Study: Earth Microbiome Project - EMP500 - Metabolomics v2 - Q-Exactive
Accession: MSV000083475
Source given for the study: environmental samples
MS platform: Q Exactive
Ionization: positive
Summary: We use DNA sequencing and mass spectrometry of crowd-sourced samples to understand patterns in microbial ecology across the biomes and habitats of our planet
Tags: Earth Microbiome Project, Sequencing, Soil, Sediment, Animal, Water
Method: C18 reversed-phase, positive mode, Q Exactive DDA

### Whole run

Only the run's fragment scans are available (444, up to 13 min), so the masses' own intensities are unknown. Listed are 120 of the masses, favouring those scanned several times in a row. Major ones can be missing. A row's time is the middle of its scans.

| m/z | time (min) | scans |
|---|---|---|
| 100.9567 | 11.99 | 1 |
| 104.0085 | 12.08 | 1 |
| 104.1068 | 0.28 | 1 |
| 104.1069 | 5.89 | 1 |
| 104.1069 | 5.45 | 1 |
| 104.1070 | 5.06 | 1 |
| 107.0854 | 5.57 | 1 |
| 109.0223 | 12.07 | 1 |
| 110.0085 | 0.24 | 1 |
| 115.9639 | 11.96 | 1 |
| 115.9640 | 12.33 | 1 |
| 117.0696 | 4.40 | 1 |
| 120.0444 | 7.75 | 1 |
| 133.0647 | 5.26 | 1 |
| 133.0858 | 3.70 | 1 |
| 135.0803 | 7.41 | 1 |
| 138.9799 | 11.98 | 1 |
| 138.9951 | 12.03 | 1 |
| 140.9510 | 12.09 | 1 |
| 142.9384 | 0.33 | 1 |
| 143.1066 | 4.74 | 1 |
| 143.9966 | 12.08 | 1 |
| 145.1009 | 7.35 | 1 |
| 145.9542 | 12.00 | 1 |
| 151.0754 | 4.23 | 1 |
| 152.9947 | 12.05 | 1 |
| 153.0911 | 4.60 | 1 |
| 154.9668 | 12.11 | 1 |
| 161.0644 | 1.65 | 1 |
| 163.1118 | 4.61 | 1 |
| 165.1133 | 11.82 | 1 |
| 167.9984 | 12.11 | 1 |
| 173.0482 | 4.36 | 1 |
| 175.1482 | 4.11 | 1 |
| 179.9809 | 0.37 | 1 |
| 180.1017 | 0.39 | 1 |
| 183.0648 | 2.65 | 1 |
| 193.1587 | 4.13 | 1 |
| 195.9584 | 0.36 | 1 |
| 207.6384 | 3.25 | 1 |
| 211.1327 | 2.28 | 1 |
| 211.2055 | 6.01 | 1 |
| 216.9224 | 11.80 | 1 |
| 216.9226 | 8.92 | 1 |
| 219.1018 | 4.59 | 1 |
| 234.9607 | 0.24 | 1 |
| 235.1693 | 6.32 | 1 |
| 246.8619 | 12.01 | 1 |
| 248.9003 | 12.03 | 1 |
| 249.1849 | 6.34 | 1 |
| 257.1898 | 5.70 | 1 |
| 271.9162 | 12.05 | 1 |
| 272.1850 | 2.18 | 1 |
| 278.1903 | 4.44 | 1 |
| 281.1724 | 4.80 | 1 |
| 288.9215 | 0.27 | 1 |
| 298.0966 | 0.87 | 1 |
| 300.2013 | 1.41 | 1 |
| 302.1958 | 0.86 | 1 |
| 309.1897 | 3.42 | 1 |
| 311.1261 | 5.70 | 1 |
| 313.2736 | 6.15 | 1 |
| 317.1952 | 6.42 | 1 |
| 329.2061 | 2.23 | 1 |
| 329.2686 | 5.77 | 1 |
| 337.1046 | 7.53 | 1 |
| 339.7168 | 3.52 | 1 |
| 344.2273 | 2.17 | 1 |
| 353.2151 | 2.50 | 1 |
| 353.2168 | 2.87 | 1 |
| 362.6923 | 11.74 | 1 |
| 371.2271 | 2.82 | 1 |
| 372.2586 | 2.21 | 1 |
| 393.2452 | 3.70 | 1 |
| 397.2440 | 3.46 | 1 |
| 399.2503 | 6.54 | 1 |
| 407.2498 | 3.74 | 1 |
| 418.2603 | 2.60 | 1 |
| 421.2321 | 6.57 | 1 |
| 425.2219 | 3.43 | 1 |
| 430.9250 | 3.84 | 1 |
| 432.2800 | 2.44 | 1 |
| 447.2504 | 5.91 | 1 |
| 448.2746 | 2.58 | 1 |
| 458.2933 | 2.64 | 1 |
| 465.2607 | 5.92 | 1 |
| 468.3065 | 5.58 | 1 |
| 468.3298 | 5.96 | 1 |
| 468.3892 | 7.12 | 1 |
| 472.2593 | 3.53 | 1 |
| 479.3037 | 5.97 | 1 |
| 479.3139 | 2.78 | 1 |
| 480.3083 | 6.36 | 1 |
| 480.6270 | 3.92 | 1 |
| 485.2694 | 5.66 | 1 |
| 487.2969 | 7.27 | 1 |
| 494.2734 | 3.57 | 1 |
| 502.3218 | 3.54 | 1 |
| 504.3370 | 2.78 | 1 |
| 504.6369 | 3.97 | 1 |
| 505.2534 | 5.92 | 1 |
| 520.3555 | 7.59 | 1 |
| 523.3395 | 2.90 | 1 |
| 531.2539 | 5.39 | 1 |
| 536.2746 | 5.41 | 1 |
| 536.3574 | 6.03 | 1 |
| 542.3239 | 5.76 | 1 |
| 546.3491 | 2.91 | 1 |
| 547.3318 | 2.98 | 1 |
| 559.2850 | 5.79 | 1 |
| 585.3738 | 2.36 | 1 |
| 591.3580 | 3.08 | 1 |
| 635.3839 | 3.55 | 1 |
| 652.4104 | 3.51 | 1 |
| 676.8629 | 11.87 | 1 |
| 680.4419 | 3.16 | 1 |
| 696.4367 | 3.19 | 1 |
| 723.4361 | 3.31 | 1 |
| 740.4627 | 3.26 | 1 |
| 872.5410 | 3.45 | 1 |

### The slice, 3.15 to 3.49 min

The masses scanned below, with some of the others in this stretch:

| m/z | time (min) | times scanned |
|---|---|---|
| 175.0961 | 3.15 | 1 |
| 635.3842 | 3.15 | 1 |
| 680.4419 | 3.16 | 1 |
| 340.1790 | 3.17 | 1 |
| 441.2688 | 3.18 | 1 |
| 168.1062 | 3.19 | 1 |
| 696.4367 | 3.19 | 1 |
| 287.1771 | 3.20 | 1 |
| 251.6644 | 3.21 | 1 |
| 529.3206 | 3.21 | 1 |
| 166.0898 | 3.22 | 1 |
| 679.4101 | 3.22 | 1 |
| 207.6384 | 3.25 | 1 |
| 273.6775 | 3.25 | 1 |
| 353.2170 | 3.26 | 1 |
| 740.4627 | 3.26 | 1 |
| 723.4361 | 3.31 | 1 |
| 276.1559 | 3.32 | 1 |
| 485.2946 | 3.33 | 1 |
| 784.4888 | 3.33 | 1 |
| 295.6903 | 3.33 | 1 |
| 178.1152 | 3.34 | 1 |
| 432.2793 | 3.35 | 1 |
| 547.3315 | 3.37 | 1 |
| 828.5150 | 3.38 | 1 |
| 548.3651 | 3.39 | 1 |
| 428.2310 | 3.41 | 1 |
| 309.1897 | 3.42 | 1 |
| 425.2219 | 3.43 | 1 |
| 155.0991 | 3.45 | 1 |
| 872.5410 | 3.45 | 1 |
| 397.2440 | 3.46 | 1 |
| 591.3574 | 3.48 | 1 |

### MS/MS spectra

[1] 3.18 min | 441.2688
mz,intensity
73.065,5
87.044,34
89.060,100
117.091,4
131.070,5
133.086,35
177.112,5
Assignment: The ion is C20H41O10+. (p = 1.00). Likely class: Organooxygen compounds.
Chance of each structure: decaethylene glycol, OCCOCCOCCOCCOCCOCCOCCOCCOCCOCCO as [M+H-H2O]+ 0.20; CCOCCOCCOCCOCCOCCOCCOCCOCCC(=O)OC as [M+H]+ 0.10; C=COCCOCCOCCOCCOCCOCCOCCOCCOCCO as [M+H]+ (in silico) 0.07; 1,4,7,10,13,16,19,22,25,28-decaoxacyclotriacontane, C1COCCOCCOCCOCCOCCOCCOCCOCCOCCO1 as [M+H]+ 0.05; none of these 0.58
Annotated peaks: 73.065 C4H9O+; 87.044 C4H7O2+; 89.060 C4H9O2+; 117.091 C6H13O2+; 131.070 C6H11O3+; 133.086 C6H13O3+; 177.112 C8H17O4+

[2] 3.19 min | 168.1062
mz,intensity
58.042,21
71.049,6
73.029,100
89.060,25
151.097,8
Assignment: No confident match or formula.

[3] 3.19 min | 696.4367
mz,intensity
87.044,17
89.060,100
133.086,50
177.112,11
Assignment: [M+NH4]+ of C30H62O16, probably HO-PEG15-OH, OCCOCCOCCOCCOCCOCCOCCOCCOCCOCCOCCOCCOCCOCCOCCO. (p = 0.89).
Chance of each structure for C30H62O16 [M+NH4]+: HO-PEG15-OH, OCCOCCOCCOCCOCCOCCOCCOCCOCCOCCOCCOCCOCCOCCOCCO 0.89; none of these 0.11
Annotated peaks: 87.044 C4H7O2+; 89.060 C4H9O2+ from *CCOCCO; 133.086 C6H13O3+ from *CCOCCOCCO; 177.112 C8H17O4+ from *CCOCCOCCOCCO

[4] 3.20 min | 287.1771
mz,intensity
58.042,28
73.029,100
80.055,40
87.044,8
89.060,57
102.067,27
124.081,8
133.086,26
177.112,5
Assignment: Low-mass fragments fit 89.060 C4H9O2+, 87.044 C4H7O2+, 73.029 C3H5O2+. Often a marker: 89.060 (polyethylene glycol unit); isomers are possible.

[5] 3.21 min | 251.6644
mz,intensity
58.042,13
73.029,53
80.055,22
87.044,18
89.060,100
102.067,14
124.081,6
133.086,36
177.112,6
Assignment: No confident match or formula.

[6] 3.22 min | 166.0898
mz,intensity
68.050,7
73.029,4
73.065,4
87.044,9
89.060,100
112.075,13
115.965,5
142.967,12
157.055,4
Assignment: Best ion formula, uncertain: C6H16NO2S+. Possibly formed in the source. (p = 0.56).
Annotated peaks: 68.050 C4H6N+; 73.029 C3H5O2+; 73.065 C4H9O+ (loss of C2H7NOS); 87.044 C4H7O2+; 89.060 C4H9O2+ (loss of C2H7NS); 112.075 C6H10NO+

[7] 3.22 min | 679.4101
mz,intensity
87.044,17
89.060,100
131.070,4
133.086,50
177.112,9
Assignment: Appears at about the same time as scan 3, and the two masses fit one molecule, C30H62O16, as [M+NH4]+ there and [M+H]+ here. [M+H]+ of C30H62O16, probably HO-PEG15-OH, OCCOCCOCCOCCOCCOCCOCCOCCOCCOCCOCCOCCOCCOCCOCCO. (p = 0.86).
Chance of each structure for C30H62O16 [M+H]+: HO-PEG15-OH, OCCOCCOCCOCCOCCOCCOCCOCCOCCOCCOCCOCCOCCOCCOCCO 0.86; none of these 0.14
Annotated peaks: 87.044 C4H7O2+; 89.060 C4H9O2+ from *CCOCCO; 131.070 C6H11O3+; 133.086 C6H13O3+ from *CCOCCOCCO; 177.112 C8H17O4+ from *CCOCCOCCOCCO

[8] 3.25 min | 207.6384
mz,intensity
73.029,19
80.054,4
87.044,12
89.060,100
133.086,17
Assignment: Unassigned.

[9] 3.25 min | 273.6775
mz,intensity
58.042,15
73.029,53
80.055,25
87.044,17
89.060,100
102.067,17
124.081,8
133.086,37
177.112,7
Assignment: Low-mass fragments fit 73.029 C3H5O2+.

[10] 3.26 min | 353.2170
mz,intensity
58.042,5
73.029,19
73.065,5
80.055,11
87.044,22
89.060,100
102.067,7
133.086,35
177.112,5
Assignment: The ion is C16H33O8+. (p = 1.00).
Chance of each structure: Octaethylene glycol, OCCOCCOCCOCCOCCOCCOCCOCCO as [M+H-H2O]+ 0.40; 1,4,7,10,13,16,19,22-octaoxacyclotetracosane, C1COCCOCCOCCOCCOCCOCCOCCO1 as [M+H]+ 0.39; none of these 0.21
Annotated peaks: 73.029 C3H5O2+; 73.065 C4H9O+; 87.044 C4H7O2+; 89.060 C4H9O2+; 133.086 C6H13O3+; 177.112 C8H17O4+

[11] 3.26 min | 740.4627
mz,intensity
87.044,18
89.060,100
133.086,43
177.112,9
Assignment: [M+NH4]+ of C32H66O17, probably HO-PEG16-OH, OCCOCCOCCOCCOCCOCCOCCOCCOCCOCCOCCOCCOCCOCCOCCOCCO. (p = 0.84).
Chance of each structure for C32H66O17 [M+NH4]+: HO-PEG16-OH, OCCOCCOCCOCCOCCOCCOCCOCCOCCOCCOCCOCCOCCOCCOCCOCCO 0.84; none of these 0.16
Annotated peaks: 87.044 C4H7O2+; 89.060 C4H9O2+ from *CCOCCO; 133.086 C6H13O3+ from *CCOCCOCCO; 177.112 C8H17O4+ from *CCOCCOCCOCCO

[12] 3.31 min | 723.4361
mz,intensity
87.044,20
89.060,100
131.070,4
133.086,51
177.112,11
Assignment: Comes out with scan 11, and together they fit one molecule, C32H66O17, as [M+NH4]+ there and [M+H]+ here. [M+H]+ of C32H66O17: HO-PEG16-OH, OCCOCCOCCOCCOCCOCCOCCOCCOCCOCCOCCOCCOCCOCCOCCOCCO. (p = 0.95).
Chance of each structure for C32H66O17 [M+H]+: HO-PEG16-OH, OCCOCCOCCOCCOCCOCCOCCOCCOCCOCCOCCOCCOCCOCCOCCOCCO 0.95; none of these 0.05
Annotated peaks: 87.044 C4H7O2+; 89.060 C4H9O2+ from *CCOCCO; 131.070 C6H11O3+; 133.086 C6H13O3+ from *CCOCCOCCO; 177.112 C8H17O4+ from *CCOCCOCCOCCO

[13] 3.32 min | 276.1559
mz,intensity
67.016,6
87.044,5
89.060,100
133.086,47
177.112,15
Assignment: Best ion formula, uncertain: C14H23NNaO3+. A better scan would help confirm this. (p = 0.73).
Annotated peaks: 67.016 C2H4NaO+; 87.044 C4H7O2+

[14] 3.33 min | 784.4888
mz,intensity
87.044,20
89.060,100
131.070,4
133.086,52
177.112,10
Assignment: [M+NH4]+ of C34H70O18, probably HO-PEG17-OH, OCCOCCOCCOCCOCCOCCOCCOCCOCCOCCOCCOCCOCCOCCOCCOCCOCCO. (p = 0.87). Likely class: Organooxygen compounds.
Chance of each structure for C34H70O18 [M+NH4]+: HO-PEG17-OH, OCCOCCOCCOCCOCCOCCOCCOCCOCCOCCOCCOCCOCCOCCOCCOCCOCCO 0.87; none of these 0.13
Annotated peaks: 87.044 C4H7O2+; 89.060 C4H9O2+ from *CCOCCO; 131.070 C6H11O3+; 133.086 C6H13O3+ from *CCOCCOCCO; 177.112 C8H17O4+ from *CCOCCOCCOCCO

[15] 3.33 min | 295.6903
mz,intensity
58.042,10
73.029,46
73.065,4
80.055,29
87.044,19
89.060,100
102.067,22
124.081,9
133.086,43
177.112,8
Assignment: Low-mass fragments fit 89.060 C4H9O2+, 87.044 C4H7O2+, 73.029 C3H5O2+. Often a marker: 89.060 (polyethylene glycol unit); isomers are possible.

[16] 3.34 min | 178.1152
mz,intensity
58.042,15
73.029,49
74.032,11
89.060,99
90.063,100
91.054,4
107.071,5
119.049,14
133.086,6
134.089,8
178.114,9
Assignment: The ion is C8H17O4+. The selected precursor is its M+1 isotope peak. (p = 0.98)

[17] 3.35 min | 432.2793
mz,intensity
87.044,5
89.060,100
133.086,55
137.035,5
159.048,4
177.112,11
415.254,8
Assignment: [M+NH4]+ of C18H38O10, probably Nonaethylene glycol, OCCOCCOCCOCCOCCOCCOCCOCCOCCO. (p = 0.87).
Chance of each structure for C18H38O10 [M+NH4]+: Nonaethylene glycol, OCCOCCOCCOCCOCCOCCOCCOCCOCCO 0.87; none of these 0.13
Annotated peaks: 87.044 C4H7O2+; 89.060 C4H9O2+ from *CCOCCO; 133.086 C6H13O3+ from *CCOCCOCCO; 177.112 C8H17O4+ from *CCOCCOCCOCCO; 415.254 C18H39O10+ (loss of NH3)

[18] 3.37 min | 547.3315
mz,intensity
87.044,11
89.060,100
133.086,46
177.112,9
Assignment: [M+H]+ of C24H50O13, probably dodecaethylene glycol, OCCOCCOCCOCCOCCOCCOCCOCCOCCOCCOCCOCCO. (p = 0.84). Likely class: Organooxygen compounds.
Chance of each structure for C24H50O13 [M+H]+: dodecaethylene glycol, OCCOCCOCCOCCOCCOCCOCCOCCOCCOCCOCCOCCO 0.84; none of these 0.16
Annotated peaks: 87.044 C4H7O2+; 89.060 C4H9O2+ from *CCOCCO; 133.086 C6H13O3+ from *CCOCCOCCO; 177.112 C8H17O4+ from *CCOCCOCCOCCO

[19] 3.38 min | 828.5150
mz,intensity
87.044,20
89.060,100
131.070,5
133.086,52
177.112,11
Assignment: [M+NH4]+ of C36H74O19, probably OCCOCCOCCOCCOCCOCCOCCOCCOCCOCCOCCOCCOCCOCCOCCOCCOCCOCCO. (p = 0.70).
Chance of each structure for C36H74O19 [M+NH4]+: OCCOCCOCCOCCOCCOCCOCCOCCOCCOCCOCCOCCOCCOCCOCCOCCOCCOCCO 0.70; none of these 0.30
Annotated peaks: 87.044 C4H7O2+; 89.060 C4H9O2+ from *CCOCCO; 131.070 C6H11O3+; 133.086 C6H13O3+ from *CCOCCOCCO; 177.112 C8H17O4+ from *CCOCCOCCOCCO

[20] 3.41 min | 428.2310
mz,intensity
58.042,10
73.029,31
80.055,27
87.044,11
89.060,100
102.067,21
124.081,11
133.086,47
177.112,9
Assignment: Best ion formula, uncertain: C25H31N3NaO2+. This ion alone may not settle the call. (p = 0.69).
Annotated peaks: 73.029 C3H5O2+; 87.044 C4H7O2+

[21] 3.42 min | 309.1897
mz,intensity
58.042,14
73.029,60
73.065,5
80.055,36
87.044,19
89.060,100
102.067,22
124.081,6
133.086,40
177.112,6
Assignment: The ion is C14H29O7+. (p = 0.96).
Annotated peaks: 73.029 C3H5O2+; 73.065 C4H9O+; 87.044 C4H7O2+; 89.060 C4H9O2+; 133.086 C6H13O3+; 177.112 C8H17O4+

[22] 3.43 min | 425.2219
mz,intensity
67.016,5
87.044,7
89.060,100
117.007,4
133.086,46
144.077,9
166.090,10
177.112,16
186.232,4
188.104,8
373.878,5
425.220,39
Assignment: Ranked ion formulas (unconfirmed): C20H33N4O4S+ 0.12. Low-mass fragments fit 133.086 C6H13O3+, 89.060 C4H9O2+, 87.044 C4H7O2+. Often a marker: 133.086 (polyethylene glycol unit), 89.060 (polyethylene glycol unit); isomers are possible.

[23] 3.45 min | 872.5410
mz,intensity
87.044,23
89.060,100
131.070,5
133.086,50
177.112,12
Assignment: [M+NH4]+ of C38H78O20, probably OCCOCCOCCOCCOCCOCCOCCOCCOCCOCCOCCOCCOCCOCCOCCOCCOCCOCCOCCO. (p = 0.73).
Chance of each structure for C38H78O20 [M+NH4]+: OCCOCCOCCOCCOCCOCCOCCOCCOCCOCCOCCOCCOCCOCCOCCOCCOCCOCCOCCO 0.73; none of these 0.27
Annotated peaks: 87.044 C4H7O2+; 89.060 C4H9O2+ from *CCOCCO; 131.070 C6H11O3+; 133.086 C6H13O3+ from *CCOCCOCCO; 177.112 C8H17O4+ from *CCOCCOCCOCCO

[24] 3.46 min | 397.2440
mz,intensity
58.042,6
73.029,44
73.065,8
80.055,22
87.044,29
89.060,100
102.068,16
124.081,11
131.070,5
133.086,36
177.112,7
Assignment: Best ion formula, uncertain: C19H33N4O5+. A better scan would help confirm this. (p = 0.68).
Annotated peaks: 73.029 C3H5O2+; 73.065 C4H9O+; 87.044 C4H7O2+; 131.070 C6H11O3+

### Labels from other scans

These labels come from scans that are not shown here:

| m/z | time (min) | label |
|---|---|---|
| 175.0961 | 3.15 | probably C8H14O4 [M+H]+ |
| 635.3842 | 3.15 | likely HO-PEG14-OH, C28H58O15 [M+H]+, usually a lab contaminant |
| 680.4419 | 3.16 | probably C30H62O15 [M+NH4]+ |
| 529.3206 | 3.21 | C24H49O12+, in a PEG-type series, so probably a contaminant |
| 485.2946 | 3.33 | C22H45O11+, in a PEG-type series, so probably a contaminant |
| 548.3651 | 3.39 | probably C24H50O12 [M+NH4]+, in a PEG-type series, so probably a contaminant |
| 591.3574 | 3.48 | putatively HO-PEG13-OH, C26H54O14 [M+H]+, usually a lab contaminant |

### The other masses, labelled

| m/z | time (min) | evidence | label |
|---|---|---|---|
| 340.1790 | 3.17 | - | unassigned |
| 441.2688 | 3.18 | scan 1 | C20H41O10+, in a PEG-type series, so probably a contaminant |
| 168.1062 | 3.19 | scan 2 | unassigned |
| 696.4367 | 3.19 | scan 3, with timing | probably [M+NH4]+ of the molecule that gives 679.4101 (likely HO-PEG15-OH), usually a lab contaminant |
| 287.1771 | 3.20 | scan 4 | unassigned |
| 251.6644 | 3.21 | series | probably an ethoxylated polymer, in a series 44.026 Da apart in neutral mass |
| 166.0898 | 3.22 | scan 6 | tentatively C6H16NO2S+ |
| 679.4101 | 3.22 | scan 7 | likely HO-PEG15-OH, C30H62O16 [M+H]+, usually a lab contaminant |
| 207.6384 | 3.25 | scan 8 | unassigned |
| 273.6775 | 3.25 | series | probably an ethoxylated polymer, in a series 44.026 Da apart in neutral mass |
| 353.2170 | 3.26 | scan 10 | C16H33O8+, in a PEG-type series, so probably a contaminant |
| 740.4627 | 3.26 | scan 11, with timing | probably [M+NH4]+ of the molecule that gives 723.4361 (HO-PEG16-OH), usually a lab contaminant |
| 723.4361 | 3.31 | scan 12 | HO-PEG16-OH, C32H66O17 [M+H]+, usually a lab contaminant |
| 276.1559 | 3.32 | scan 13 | tentatively C14H23NNaO3+ |
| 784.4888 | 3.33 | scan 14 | likely HO-PEG17-OH, C34H70O18 [M+NH4]+, usually a lab contaminant |
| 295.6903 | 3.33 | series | probably an ethoxylated polymer, in a series 44.026 Da apart in neutral mass |
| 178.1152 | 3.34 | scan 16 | perhaps an isotope peak of C8H17O4+ |
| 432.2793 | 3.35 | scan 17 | likely Nonaethylene glycol, C18H38O10 [M+NH4]+, usually a lab contaminant |
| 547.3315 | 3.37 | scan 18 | likely dodecaethylene glycol, C24H50O13 [M+H]+, usually a lab contaminant |
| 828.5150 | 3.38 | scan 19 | likely OCCOCCOCCOCCOCCOCCOCCOCCOCCOCCOCCOCCOCCOCCOCCOCCOCCOCCO, C36H74O19 [M+NH4]+, usually a lab contaminant |
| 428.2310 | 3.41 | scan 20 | tentatively C25H31N3NaO2+ |
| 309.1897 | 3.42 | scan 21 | C14H29O7+, in a PEG-type series, so probably a contaminant |
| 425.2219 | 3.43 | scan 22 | unassigned |
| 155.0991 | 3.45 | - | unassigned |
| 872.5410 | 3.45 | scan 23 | likely OCCOCCOCCOCCOCCOCCOCCOCCOCCOCCOCCOCCOCCOCCOCCOCCOCCOCCOCCO, C38H78O20 [M+NH4]+, usually a lab contaminant |
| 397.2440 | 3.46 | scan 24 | tentatively C19H33N4O5+ |

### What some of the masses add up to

- At 3.22 min, 2 masses probably come from one molecule, likely HO-PEG15-OH (C30H62O16), usually a lab contaminant: 679.4101 [M+H]+ and 696.4367 [M+NH4]+.
- At 3.31 min, 2 masses probably come from one molecule, HO-PEG16-OH (C32H66O17), usually a lab contaminant: 723.4361 [M+H]+ and 740.4627 [M+NH4]+.